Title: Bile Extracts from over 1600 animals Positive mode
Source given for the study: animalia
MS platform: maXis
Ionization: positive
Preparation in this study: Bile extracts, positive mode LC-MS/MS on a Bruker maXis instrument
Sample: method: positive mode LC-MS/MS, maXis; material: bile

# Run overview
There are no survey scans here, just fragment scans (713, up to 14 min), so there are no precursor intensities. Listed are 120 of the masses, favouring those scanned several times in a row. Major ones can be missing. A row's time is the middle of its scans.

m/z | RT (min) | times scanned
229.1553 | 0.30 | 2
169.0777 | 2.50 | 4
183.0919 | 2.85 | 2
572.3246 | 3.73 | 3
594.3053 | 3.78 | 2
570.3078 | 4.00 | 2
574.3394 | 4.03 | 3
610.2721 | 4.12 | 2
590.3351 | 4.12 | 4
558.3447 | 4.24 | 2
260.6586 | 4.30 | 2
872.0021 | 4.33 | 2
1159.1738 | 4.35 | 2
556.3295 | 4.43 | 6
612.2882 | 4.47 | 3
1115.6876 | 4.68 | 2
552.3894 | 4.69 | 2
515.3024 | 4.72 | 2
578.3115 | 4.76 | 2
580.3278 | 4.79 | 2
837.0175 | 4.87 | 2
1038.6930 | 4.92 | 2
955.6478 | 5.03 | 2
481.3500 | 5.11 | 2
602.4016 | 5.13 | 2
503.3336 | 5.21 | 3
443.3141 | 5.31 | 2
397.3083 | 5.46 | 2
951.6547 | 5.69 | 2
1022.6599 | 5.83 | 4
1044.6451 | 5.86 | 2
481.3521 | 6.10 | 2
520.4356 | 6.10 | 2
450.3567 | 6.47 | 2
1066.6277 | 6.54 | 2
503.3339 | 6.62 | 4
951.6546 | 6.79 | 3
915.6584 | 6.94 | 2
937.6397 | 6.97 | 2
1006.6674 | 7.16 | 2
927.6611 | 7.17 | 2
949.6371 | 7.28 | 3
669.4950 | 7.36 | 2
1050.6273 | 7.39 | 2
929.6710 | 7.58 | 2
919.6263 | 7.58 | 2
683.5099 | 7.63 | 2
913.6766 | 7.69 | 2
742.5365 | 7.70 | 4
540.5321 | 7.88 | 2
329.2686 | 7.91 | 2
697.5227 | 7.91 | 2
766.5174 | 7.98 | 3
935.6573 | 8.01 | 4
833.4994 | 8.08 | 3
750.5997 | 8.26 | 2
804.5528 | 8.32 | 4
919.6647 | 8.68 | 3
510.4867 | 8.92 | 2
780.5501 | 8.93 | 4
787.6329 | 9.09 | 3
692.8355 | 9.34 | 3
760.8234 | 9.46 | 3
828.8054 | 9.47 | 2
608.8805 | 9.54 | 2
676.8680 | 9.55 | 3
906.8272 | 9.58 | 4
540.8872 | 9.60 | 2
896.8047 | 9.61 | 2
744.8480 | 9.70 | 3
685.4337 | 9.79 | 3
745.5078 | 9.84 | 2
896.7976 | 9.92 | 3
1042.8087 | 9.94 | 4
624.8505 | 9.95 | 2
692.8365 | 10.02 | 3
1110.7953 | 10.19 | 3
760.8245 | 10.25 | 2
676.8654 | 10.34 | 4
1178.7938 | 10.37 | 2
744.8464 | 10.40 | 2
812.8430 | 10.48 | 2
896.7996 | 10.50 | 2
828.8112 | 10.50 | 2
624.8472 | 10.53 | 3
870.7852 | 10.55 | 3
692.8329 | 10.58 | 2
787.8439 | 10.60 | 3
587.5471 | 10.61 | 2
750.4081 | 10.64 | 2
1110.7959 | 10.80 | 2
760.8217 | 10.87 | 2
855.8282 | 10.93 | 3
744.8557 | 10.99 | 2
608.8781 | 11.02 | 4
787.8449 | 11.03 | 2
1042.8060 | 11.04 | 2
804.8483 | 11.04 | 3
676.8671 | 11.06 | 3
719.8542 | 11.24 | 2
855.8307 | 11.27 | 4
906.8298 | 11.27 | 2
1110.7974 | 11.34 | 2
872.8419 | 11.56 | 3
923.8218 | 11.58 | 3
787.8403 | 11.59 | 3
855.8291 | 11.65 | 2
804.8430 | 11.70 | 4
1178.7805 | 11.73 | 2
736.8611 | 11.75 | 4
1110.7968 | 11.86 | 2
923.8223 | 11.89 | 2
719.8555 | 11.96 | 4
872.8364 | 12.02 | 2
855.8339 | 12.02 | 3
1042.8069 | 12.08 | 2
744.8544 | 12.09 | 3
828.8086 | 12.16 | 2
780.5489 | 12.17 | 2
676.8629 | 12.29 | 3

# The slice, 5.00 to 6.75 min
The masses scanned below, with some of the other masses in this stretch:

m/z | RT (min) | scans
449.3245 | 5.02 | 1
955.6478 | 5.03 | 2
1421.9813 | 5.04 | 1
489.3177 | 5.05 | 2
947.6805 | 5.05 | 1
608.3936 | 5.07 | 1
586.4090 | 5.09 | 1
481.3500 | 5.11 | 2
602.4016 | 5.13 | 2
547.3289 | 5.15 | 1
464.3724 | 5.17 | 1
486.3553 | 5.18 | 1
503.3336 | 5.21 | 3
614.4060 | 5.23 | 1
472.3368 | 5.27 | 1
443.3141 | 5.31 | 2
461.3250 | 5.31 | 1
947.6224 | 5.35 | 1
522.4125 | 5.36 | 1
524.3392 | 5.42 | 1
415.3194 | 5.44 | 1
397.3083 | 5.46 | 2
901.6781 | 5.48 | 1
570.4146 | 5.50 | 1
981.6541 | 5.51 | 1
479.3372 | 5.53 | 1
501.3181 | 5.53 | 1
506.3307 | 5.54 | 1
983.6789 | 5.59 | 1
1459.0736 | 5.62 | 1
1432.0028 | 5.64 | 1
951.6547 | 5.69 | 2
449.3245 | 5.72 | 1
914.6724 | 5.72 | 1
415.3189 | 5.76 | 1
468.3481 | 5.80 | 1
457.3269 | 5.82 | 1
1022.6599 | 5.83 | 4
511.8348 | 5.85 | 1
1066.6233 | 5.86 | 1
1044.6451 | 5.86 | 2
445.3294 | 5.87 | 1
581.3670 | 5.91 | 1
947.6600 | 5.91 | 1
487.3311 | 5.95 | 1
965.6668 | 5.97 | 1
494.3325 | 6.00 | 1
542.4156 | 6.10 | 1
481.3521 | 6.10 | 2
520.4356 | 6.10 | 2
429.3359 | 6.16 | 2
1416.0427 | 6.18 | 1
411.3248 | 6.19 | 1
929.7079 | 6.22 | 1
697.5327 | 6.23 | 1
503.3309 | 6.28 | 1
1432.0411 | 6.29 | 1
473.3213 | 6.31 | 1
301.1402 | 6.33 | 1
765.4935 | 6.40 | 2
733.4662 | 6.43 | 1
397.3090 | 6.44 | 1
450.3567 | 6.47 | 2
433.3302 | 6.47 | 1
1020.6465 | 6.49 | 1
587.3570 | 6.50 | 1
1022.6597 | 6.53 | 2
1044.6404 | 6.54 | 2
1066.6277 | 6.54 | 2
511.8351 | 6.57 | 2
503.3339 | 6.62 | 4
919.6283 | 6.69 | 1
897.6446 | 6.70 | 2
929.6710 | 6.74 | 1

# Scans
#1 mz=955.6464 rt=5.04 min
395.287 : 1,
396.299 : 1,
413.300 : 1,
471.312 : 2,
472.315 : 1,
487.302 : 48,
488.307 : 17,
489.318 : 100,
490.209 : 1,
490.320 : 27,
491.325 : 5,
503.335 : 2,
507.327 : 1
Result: Composition C54H92NaO12+; not identified further. Likely class: Steroids and steroid derivatives.

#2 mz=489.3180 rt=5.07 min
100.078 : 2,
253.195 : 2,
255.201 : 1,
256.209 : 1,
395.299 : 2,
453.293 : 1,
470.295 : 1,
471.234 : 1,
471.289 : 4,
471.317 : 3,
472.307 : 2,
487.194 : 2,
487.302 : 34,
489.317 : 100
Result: Composition C27H46NaO6+; not identified further. A better scan would help confirm this.

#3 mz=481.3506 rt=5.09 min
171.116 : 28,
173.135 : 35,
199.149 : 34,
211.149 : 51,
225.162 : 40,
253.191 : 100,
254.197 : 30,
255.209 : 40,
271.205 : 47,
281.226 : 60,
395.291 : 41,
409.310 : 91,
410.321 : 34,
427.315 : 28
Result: Composition C28H49O6+; not identified further. Likely class: Steroids and steroid derivatives.
Fragment ions:
- 409.310 = C28H41O2+
- 395.291 = C27H39O2+
- 255.209 = C19H27+
- 225.162 = C17H21+
- 211.149 = C16H19+
- 199.149 = C15H19+
- 171.116 = C13H15+

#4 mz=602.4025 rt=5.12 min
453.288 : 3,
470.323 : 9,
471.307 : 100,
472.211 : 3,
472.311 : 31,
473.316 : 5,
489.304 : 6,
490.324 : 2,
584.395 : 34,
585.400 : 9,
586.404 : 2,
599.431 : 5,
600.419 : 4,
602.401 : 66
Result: Ion formula probably C33H57NNaO7+. A better scan would help confirm this.
Fragment ions:
- 602.401 = precursor
- 584.395 = C33H55NNaO6+ loss of H2O
- 471.307 = C27H44NaO5+ loss of C6H13NO2
- 470.323 = C27H45NNaO4+ loss of C6H12O3

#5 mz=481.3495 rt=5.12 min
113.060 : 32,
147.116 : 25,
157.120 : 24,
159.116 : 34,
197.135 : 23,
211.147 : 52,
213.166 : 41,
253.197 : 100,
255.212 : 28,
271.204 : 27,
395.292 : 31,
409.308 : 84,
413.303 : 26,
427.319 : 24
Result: Tentatively COC(=O)C(C)CCC(O)C(C)C1CCC2C3C(O)CC4CC(O)CCC4(C)C3CC(O)C12C or a related isomer (C28H48O6, [M+H]+). Likely class: Steroids and steroid derivatives.
Fragment ions:
- 427.319 = C28H43O3+ loss of 3 H2O
- 413.303 = C27H41O3+
- 409.308 = C28H41O2+
- 395.292 = C27H39O2+
- 255.212 = C19H27+
- 253.197 = C19H25+
- 211.147 = C16H19+
- 159.116 = C12H15+
- 147.116 = C11H15+
- 113.060 = C6H9O2+
Candidates for C28H48O6 [M+H]+, with the chance of each:
- 28% COC(=O)C(C)CCC(O)C(C)C1CCC2C3C(O)CC4CC(O)CCC4(C)C3CC(O)C12C
- 5% CC(CCC(C)(O)C(C)C(=O)O)C1CCC2C3C(O)CC4CC(O)CCC4(C)C3CC(O)C12C
- 67% something else

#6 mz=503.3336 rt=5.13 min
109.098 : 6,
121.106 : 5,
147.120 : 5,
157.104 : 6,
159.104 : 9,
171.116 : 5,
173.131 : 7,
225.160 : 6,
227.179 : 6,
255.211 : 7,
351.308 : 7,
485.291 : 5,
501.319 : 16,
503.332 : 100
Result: Ion formula probably C28H48NaO6+.

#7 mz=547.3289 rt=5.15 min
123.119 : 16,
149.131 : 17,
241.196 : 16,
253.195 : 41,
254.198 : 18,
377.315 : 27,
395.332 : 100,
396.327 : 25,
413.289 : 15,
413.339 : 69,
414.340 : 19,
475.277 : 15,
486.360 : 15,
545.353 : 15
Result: Ion C28H51O8S+, likely [M+H]+ of C28H50O8S; structure open. Likely class: Steroids and steroid derivatives.
Fragment ions:
- 395.332 = C25H47OS+ loss of C3H4O7
- 253.195 = C19H25+
- 241.196 = C18H25+
- 149.131 = C11H17+

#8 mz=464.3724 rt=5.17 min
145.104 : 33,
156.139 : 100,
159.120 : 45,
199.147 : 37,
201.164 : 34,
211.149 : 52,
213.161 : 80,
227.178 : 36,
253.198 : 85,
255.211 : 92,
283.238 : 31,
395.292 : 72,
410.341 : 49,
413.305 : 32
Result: Ion formula probably C28H50NO4+. Likely class: Steroids and steroid derivatives.
Fragment ions:
- 410.341 = C28H44NO+ loss of 3 H2O
- 255.211 = C19H27+
- 227.178 = C17H23+
- 213.161 = C16H21+
- 211.149 = C16H19+
- 201.164 = C15H21+
- 199.147 = C15H19+
- 156.139 = C9H18NO+

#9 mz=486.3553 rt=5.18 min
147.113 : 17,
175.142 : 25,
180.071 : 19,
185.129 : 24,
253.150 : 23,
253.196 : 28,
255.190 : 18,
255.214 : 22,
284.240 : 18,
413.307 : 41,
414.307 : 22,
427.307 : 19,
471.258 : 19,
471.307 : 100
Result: Ion formula probably C27H50NO6+. The selected precursor is its M+2 isotope peak.

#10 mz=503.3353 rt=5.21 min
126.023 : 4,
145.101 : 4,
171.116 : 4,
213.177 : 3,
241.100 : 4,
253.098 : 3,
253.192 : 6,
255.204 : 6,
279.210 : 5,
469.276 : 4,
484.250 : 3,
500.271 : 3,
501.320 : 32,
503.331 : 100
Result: Ion formula probably C30H47O6+. A better scan would help confirm this.

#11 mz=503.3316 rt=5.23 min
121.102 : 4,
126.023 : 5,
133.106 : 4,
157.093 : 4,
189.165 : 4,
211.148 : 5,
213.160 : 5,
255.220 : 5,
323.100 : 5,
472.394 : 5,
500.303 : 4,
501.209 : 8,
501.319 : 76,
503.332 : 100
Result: Ion formula probably C30H47O6+. A better scan would help confirm this.

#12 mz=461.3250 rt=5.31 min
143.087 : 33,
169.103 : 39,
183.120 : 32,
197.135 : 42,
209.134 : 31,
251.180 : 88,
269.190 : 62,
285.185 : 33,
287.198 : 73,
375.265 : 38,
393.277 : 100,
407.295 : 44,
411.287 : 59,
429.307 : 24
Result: Ion formula probably C28H45O5+.
Fragment ions:
- 411.287 = C27H39O3+
- 407.295 = C28H39O2+ loss of 3 H2O
- 393.277 = C27H37O2+
- 375.265 = C27H35O+
- 287.198 = C19H27O2+ loss of C9H18O3
- 285.185 = C19H25O2+ loss of C9H20O3
- 269.190 = C19H25O+ loss of C9H20O4
- 251.180 = C19H23+
- 143.087 = C11H11+

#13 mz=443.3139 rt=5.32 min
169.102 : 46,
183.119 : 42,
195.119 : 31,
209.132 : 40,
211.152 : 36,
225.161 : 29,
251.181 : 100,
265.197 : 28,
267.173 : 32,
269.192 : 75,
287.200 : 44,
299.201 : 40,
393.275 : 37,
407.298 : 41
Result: Composition C28H43O4+; not identified further.
Fragment ions:
- 407.298 = C28H39O2+ loss of 2 H2O
- 393.275 = C27H37O2+
- 299.201 = C20H27O2+ loss of C8H16O2
- 287.200 = C19H27O2+ loss of C9H16O2
- 269.192 = C19H25O+ loss of C9H18O3
- 267.173 = C19H23O+ loss of C9H20O3
- 265.197 = C20H25+ loss of C8H18O4
- 251.181 = C19H23+ loss of C9H20O4
- 209.132 = C16H17+
- 169.102 = C13H13+

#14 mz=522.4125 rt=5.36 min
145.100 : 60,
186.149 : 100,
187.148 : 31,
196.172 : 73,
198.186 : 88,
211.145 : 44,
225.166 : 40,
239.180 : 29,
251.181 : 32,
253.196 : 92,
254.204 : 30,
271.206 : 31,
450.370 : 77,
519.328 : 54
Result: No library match. Candidate ion formulas, none certain: C31H56NO5+ 0.56. Assuming C31H56NO5+: assigned product ions: 271.206 C19H27O+, 253.196 C19H25+, 251.181 C19H23+, 239.180 C18H23+, 198.186 C12H24NO+, 187.148 C14H19+, 186.149 C10H20NO2+, 145.100 C11H13+.

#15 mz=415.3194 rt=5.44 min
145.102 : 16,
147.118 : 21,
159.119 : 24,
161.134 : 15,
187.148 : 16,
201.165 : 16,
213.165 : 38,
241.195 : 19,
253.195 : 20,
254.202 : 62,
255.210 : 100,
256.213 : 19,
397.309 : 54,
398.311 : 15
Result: Tentatively CC(CCCC(C)C1C(O)CC2C3C(O)CC4CC(O)CCC4(C)C3CCC21C)C(=O)O or a related isomer (C27H46O5, [M+H-2H2O]+). Likely class: Steroids and steroid derivatives.
Fragment ions:
- 397.309 = C27H41O2+ loss of H2O
- 255.210 = C19H27+ loss of C8H16O3
- 253.195 = C19H25+ loss of C8H18O3
- 241.195 = C18H25+ loss of C9H18O3
- 213.165 = C16H21+
- 201.165 = C15H21+
- 187.148 = C14H19+
- 161.134 = C12H17+
- 145.102 = C11H13+
Candidates for C27H46O5 [M+H-2H2O]+, with the chance of each:
- 40% CC(CCCC(C)C1C(O)CC2C3C(O)CC4CC(O)CCC4(C)C3CCC21C)C(=O)O
- 11% trihydroxycholestanoic acid, CC(CCCC(C)C1CCC2C3C(O)CC4CC(O)CCC4(C)C3CC(O)C12C)C(=O)O
- 5% CC(CCCC(C)C1CC(O)C2C3C(O)CC4CC(O)CCC4(C)C3CCC12C)C(=O)O
- 3% 1beta,3alpha,7alpha-trihydroxy-5beta-cholestan-26-oic acid, CC(CCCC(C)C1CCC2C3C(O)CC4CC(O)CC(O)C4(C)C3CCC12C)C(=O)O
- 41% something else

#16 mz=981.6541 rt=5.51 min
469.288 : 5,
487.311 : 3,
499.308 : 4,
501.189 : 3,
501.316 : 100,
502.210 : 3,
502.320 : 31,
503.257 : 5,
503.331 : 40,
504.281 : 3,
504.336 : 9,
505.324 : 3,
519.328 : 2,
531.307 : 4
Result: Tentatively the lipid LPC O-16:1 (C24H50NO6P, [2M+Na]+). Another ion of the same compound would help confirm this.

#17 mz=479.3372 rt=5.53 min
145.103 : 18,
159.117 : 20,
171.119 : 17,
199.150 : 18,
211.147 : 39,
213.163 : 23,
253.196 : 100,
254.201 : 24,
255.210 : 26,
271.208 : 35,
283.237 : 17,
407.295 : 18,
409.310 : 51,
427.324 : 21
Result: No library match. No formula scored well. By mass alone: 159.117 C12H15+.

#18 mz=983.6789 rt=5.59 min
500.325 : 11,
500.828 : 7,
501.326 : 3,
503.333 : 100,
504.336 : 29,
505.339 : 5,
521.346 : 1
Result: Composition C56H96NaO12+; not identified further. Likely class: Steroids and steroid derivatives.

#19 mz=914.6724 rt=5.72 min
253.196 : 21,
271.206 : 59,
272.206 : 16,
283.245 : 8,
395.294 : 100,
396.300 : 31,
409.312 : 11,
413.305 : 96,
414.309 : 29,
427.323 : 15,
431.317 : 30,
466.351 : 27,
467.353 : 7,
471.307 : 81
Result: Ion C54H92NO10+, likely [2M+NH4]+ of C27H44O5; structure open. Likely class: Steroids and steroid derivatives. Another ion of the same compound would help confirm this.
Fragment ions:
- 466.351 = C27H48NO5+
- 431.317 = C27H43O4+
- 413.305 = C27H41O3+
- 395.294 = C27H39O2+
- 271.206 = C19H27O+
- 253.196 = C19H25+

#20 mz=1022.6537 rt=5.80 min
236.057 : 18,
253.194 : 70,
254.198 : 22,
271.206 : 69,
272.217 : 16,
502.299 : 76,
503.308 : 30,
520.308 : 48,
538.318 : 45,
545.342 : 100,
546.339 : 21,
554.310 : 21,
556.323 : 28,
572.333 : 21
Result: Ion formula probably C52H98NO14P2+. Another ion of the same compound would help confirm this.
Fragment ions:
- 572.333 = C29H51NO8P+
- 271.206 = C19H27O+

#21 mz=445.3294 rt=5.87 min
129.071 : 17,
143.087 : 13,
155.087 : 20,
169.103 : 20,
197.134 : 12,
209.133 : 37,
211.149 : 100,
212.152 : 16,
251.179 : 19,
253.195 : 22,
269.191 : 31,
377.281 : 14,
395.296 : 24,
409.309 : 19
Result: Composition C28H45O4+; not identified further. Likely class: Steroids and steroid derivatives.
Fragment ions:
- 409.309 = C28H41O2+ loss of 2 H2O
- 395.296 = C27H39O2+
- 377.281 = C27H37O+
- 269.191 = C19H25O+ loss of C9H20O3
- 253.195 = C19H25+ loss of C9H20O4
- 211.149 = C16H19+
- 209.133 = C16H17+
- 197.134 = C15H17+
- 129.071 = C10H9+

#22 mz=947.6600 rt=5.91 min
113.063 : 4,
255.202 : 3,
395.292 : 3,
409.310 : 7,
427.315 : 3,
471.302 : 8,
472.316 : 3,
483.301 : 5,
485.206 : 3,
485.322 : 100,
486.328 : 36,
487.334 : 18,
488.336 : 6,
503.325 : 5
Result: Composition C56H92NaO10+; not identified further. Likely class: Steroids and steroid derivatives.

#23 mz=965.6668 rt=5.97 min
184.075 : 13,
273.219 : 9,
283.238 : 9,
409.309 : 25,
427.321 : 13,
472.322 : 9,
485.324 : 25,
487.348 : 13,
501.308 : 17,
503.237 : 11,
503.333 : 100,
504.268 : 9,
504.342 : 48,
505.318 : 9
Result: Ion formula probably C56H94NaO11+. Another ion of the same compound would help confirm this.

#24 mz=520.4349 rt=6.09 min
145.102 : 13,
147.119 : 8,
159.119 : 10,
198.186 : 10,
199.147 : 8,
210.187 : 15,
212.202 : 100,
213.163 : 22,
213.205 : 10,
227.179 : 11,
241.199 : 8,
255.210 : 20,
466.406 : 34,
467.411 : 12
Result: [M+H]+ of C32H57NO4; best candidate, uncertain: CCCCCCCCNC(=O)CCC(C)C1CCC2C3C(O)CC4CC(O)CCC4(C)C3CC(O)C12C.
Fragment ions:
- 466.406 = C32H52NO+ loss of 3 H2O
- 255.210 = C19H27+
- 227.179 = C17H23+
- 213.163 = C16H21+
- 212.202 = C13H26NO+
- 210.187 = C13H24NO+
- 199.147 = C15H19+
- 198.186 = C12H24NO+
- 145.102 = C11H13+
Candidates for C32H57NO4 [M+H]+, with the chance of each:
- 50% CCCCCCCCNC(=O)CCC(C)C1CCC2C3C(O)CC4CC(O)CCC4(C)C3CC(O)C12C
- 50% something else

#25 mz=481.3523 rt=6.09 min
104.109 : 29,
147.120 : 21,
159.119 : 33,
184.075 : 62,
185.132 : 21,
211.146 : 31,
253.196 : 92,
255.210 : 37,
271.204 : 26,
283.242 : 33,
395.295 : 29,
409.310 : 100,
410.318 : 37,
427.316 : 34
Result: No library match. No formula scored well.

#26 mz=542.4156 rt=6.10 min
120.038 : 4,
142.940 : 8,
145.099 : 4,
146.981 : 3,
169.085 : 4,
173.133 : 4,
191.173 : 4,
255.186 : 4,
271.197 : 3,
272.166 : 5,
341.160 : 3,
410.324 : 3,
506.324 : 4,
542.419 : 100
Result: Elutes with scan 24, and together they fit one molecule, C32H57NO4, as [M+H]+ there and [M+Na]+ here. The ion is then C32H57NNaO4+.

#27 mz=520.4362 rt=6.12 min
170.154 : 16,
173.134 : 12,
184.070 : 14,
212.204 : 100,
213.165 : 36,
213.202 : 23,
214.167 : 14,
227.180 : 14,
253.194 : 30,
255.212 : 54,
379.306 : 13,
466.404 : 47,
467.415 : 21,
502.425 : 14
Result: Ion formula probably C32H58NO4+. Likely class: Steroids and steroid derivatives.
Fragment ions:
- 502.425 = C32H56NO3+ loss of H2O
- 466.404 = C32H52NO+ loss of 3 H2O
- 255.212 = C19H27+
- 253.194 = C19H25+
- 227.180 = C17H23+
- 213.165 = C16H21+
- 173.134 = C13H17+
- 170.154 = C10H20NO+

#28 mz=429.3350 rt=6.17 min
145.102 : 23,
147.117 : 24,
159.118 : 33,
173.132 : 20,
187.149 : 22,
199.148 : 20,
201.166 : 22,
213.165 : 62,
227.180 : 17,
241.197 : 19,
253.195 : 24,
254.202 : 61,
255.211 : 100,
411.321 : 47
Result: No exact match. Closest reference: a known compound, CC(CCC(=O)O)C1C(O)CC2C3C(O)CC4CC(O)CCC4(C)C3CCC21C ([M+H-2H2O]+ 373.2737), shifted by +56.0626 (+C4H8). Ion formula C28H45O3+. The link is tentative.
Fragment ions:
- 411.321 = C28H43O2+ loss of H2O
- 255.211 = C19H27+ loss of C9H18O3
- 253.195 = C19H25+ loss of C9H20O3
- 241.197 = C18H25+ loss of C10H20O3
- 227.180 = C17H23+
- 213.165 = C16H21+
- 199.148 = C15H19+
- 187.149 = C14H19+
- 173.132 = C13H17+
- 159.118 = C12H15+
- 147.117 = C11H15+
- 145.102 = C11H13+

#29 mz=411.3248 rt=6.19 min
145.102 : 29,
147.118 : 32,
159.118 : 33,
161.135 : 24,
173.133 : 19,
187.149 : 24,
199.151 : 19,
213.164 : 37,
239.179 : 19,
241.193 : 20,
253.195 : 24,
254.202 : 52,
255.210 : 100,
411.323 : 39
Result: Composition C28H43O2+; not identified further. Likely class: Steroids and steroid derivatives.
Fragment ions:
- 411.323 = precursor
- 255.210 = C19H27+ loss of C9H16O2
- 253.195 = C19H25+ loss of C9H18O2
- 241.193 = C18H25+ loss of C10H18O2
- 239.179 = C18H23+ loss of C10H20O2
- 213.164 = C16H21+ loss of C12H22O2
- 187.149 = C14H19+
- 173.133 = C13H17+
- 145.102 = C11H13+

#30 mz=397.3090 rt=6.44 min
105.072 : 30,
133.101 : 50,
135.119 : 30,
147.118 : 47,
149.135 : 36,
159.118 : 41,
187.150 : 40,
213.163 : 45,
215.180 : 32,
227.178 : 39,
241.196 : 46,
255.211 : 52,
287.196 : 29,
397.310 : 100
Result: Composition C27H41O2+; not identified further. Likely class: Steroids and steroid derivatives.
Fragment ions:
- 397.310 = precursor
- 255.211 = C19H27+ loss of C8H14O2
- 241.196 = C18H25+ loss of C9H16O2
- 227.178 = C17H23+ loss of C10H18O2
- 215.180 = C16H23+ loss of C11H18O2
- 213.163 = C16H21+ loss of C11H20O2
- 159.118 = C12H15+
- 147.118 = C11H15+
- 133.101 = C10H13+

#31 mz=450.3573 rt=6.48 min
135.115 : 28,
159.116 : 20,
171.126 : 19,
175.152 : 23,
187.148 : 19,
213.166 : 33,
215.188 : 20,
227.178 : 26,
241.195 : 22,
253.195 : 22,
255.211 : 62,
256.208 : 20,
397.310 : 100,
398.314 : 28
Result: Ion formula probably C27H48NO4+.

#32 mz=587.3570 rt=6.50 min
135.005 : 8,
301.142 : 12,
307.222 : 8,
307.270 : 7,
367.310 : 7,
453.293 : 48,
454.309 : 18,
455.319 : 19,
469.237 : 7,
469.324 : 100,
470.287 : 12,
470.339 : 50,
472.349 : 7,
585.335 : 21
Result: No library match. No formula scored well. Losses from the precursor: C5H8O4 to 455.319.

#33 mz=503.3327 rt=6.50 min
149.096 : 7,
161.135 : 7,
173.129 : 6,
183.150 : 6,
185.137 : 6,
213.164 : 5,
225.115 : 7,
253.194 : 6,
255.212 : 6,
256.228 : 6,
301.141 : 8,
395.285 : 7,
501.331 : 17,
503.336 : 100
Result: Ion formula probably C28H48NaO6+. Another ion of the same compound would help confirm this.

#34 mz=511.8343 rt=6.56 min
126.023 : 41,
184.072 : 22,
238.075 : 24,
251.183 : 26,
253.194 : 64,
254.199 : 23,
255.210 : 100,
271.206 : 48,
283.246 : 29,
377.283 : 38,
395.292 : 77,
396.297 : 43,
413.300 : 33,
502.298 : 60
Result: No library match. No formula scored well.

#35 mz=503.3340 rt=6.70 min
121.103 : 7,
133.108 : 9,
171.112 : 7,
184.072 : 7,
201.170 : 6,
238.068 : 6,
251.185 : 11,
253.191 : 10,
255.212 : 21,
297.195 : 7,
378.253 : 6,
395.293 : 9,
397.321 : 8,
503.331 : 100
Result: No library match. No formula scored well.

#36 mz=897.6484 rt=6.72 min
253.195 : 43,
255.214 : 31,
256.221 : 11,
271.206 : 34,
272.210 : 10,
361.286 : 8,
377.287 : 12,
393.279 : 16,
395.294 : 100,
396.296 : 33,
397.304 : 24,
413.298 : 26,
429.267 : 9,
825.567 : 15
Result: Ion formula probably C54H89O10+.
Fragment ions:
- 429.267 = C19H41O10+
- 395.294 = C27H39O2+
- 393.279 = C27H37O2+
- 361.286 = C27H37+
- 271.206 = C19H27O+
- 253.195 = C19H25+
Candidates for C27H44O5 [2M+H]+, with the chance of each:
- 8% CC1CCC(C(C)C2CCC3C4C(O)CC5CC(O)CCC5(C)C4CC(O)C23C)OC1=O
- 7% CC(=CCCC(C)C1CCC2C3C(O)CC4CC(O)CCC4(C)C3CC(O)C12C)C(=O)O
- 85% something else

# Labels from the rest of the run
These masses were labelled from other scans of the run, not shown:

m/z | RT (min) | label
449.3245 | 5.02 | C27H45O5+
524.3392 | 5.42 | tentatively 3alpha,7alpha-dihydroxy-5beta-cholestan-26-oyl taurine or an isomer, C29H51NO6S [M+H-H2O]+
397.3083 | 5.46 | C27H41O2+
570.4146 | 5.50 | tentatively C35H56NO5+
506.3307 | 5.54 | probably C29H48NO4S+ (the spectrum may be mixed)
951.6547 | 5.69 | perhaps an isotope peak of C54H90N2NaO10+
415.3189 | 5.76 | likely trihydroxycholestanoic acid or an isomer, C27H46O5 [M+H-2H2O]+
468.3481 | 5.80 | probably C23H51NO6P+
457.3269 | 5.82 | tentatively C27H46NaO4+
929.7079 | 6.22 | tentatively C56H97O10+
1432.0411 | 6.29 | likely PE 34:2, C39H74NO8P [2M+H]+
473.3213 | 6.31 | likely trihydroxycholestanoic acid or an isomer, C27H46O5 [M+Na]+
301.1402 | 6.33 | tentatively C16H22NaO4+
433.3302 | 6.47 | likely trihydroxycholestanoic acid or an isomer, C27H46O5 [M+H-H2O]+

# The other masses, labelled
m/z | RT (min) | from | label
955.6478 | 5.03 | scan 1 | C54H92NaO12+
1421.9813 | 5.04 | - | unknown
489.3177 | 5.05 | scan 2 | probably C27H46NaO6+
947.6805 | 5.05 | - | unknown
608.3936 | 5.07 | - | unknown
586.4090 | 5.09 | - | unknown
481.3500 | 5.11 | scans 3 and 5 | tentatively COC(=O)C(C)CCC(O)C(C)C1CCC2C3C(O)CC4CC(O)CCC4(C)C3CC(O)C12C or an isomer, C28H48O6 [M+H]+
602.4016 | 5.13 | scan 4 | tentatively C33H57NNaO7+
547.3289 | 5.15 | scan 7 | probably C28H50O8S [M+H]+
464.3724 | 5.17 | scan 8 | tentatively C28H50NO4+
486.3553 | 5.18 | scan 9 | perhaps an isotope peak of C27H50NO6+
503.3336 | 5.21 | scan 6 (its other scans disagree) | tentatively C28H48NaO6+
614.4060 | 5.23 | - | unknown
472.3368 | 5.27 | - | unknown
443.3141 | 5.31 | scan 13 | C28H43O4+
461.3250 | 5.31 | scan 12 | tentatively C28H45O5+
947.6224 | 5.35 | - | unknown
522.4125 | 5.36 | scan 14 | unknown
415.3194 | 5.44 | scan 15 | tentatively CC(CCCC(C)C1C(O)CC2C3C(O)CC4CC(O)CCC4(C)C3CCC21C)C(=O)O or an isomer, C27H46O5 [M+H-2H2O]+
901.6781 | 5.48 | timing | probably [2M+H]+ of the molecule that gives 415.3194 (C27H46O5)
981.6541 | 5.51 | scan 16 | tentatively LPC O-16:1, C24H50NO6P [2M+Na]+
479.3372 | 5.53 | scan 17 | unknown
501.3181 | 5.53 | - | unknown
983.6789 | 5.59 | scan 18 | C56H96NaO12+
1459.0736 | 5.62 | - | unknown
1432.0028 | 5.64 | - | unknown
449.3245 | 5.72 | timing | probably [M+H]+ of the molecule that gives 914.6724 (C27H44O5)
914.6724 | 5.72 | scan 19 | probably C27H44O5 [2M+NH4]+
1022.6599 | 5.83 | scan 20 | tentatively C52H98NO14P2+
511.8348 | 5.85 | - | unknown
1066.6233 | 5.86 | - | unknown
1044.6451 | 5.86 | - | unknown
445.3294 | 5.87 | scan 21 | C28H45O4+
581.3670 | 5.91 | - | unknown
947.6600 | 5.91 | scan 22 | C56H92NaO10+
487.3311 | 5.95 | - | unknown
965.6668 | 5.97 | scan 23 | tentatively C56H94NaO11+
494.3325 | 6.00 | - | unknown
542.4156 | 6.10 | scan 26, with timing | probably [M+Na]+ of the molecule that gives 520.4356 (C32H57NO4)
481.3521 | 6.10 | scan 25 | unknown
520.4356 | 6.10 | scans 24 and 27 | tentatively CCCCCCCCNC(=O)CCC(C)C1CCC2C3C(O)CC4CC(O)CCC4(C)C3CC(O)C12C, C32H57NO4 [M+H]+
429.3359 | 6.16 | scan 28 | C28H45O3+
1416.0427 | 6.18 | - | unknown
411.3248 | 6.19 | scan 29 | C28H43O2+
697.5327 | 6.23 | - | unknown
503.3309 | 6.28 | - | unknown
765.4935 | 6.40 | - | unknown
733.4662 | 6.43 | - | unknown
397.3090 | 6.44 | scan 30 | C27H41O2+
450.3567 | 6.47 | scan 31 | tentatively C27H48NO4+
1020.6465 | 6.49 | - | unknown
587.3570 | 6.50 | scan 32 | unknown
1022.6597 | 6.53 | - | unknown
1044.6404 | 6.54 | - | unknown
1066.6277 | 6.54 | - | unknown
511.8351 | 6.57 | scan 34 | unknown
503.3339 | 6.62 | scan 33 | tentatively C28H48NaO6+
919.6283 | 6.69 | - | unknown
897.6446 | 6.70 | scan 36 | tentatively C54H89O10+
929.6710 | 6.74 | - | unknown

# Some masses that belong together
- At 5.44 min, 2 masses probably come from one molecule, tentatively CC(CCCC(C)C1C(O)CC2C3C(O)CC4CC(O)CCC4(C)C3CCC21C)C(=O)O or an isomer (C27H46O5): 415.3194 [M+H-2H2O]+ and 901.6781 [2M+H]+.
- At 5.72 min, 2 masses probably come from one molecule, C27H44O5: 914.6724 [2M+NH4]+ and 449.3245 [M+H]+.
- At 6.10 min, 2 masses probably come from one molecule, tentatively CCCCCCCCNC(=O)CCC(C)C1CCC2C3C(O)CC4CC(O)CCC4(C)C3CC(O)C12C (C32H57NO4): 520.4356 [M+H]+ and 542.4156 [M+Na]+.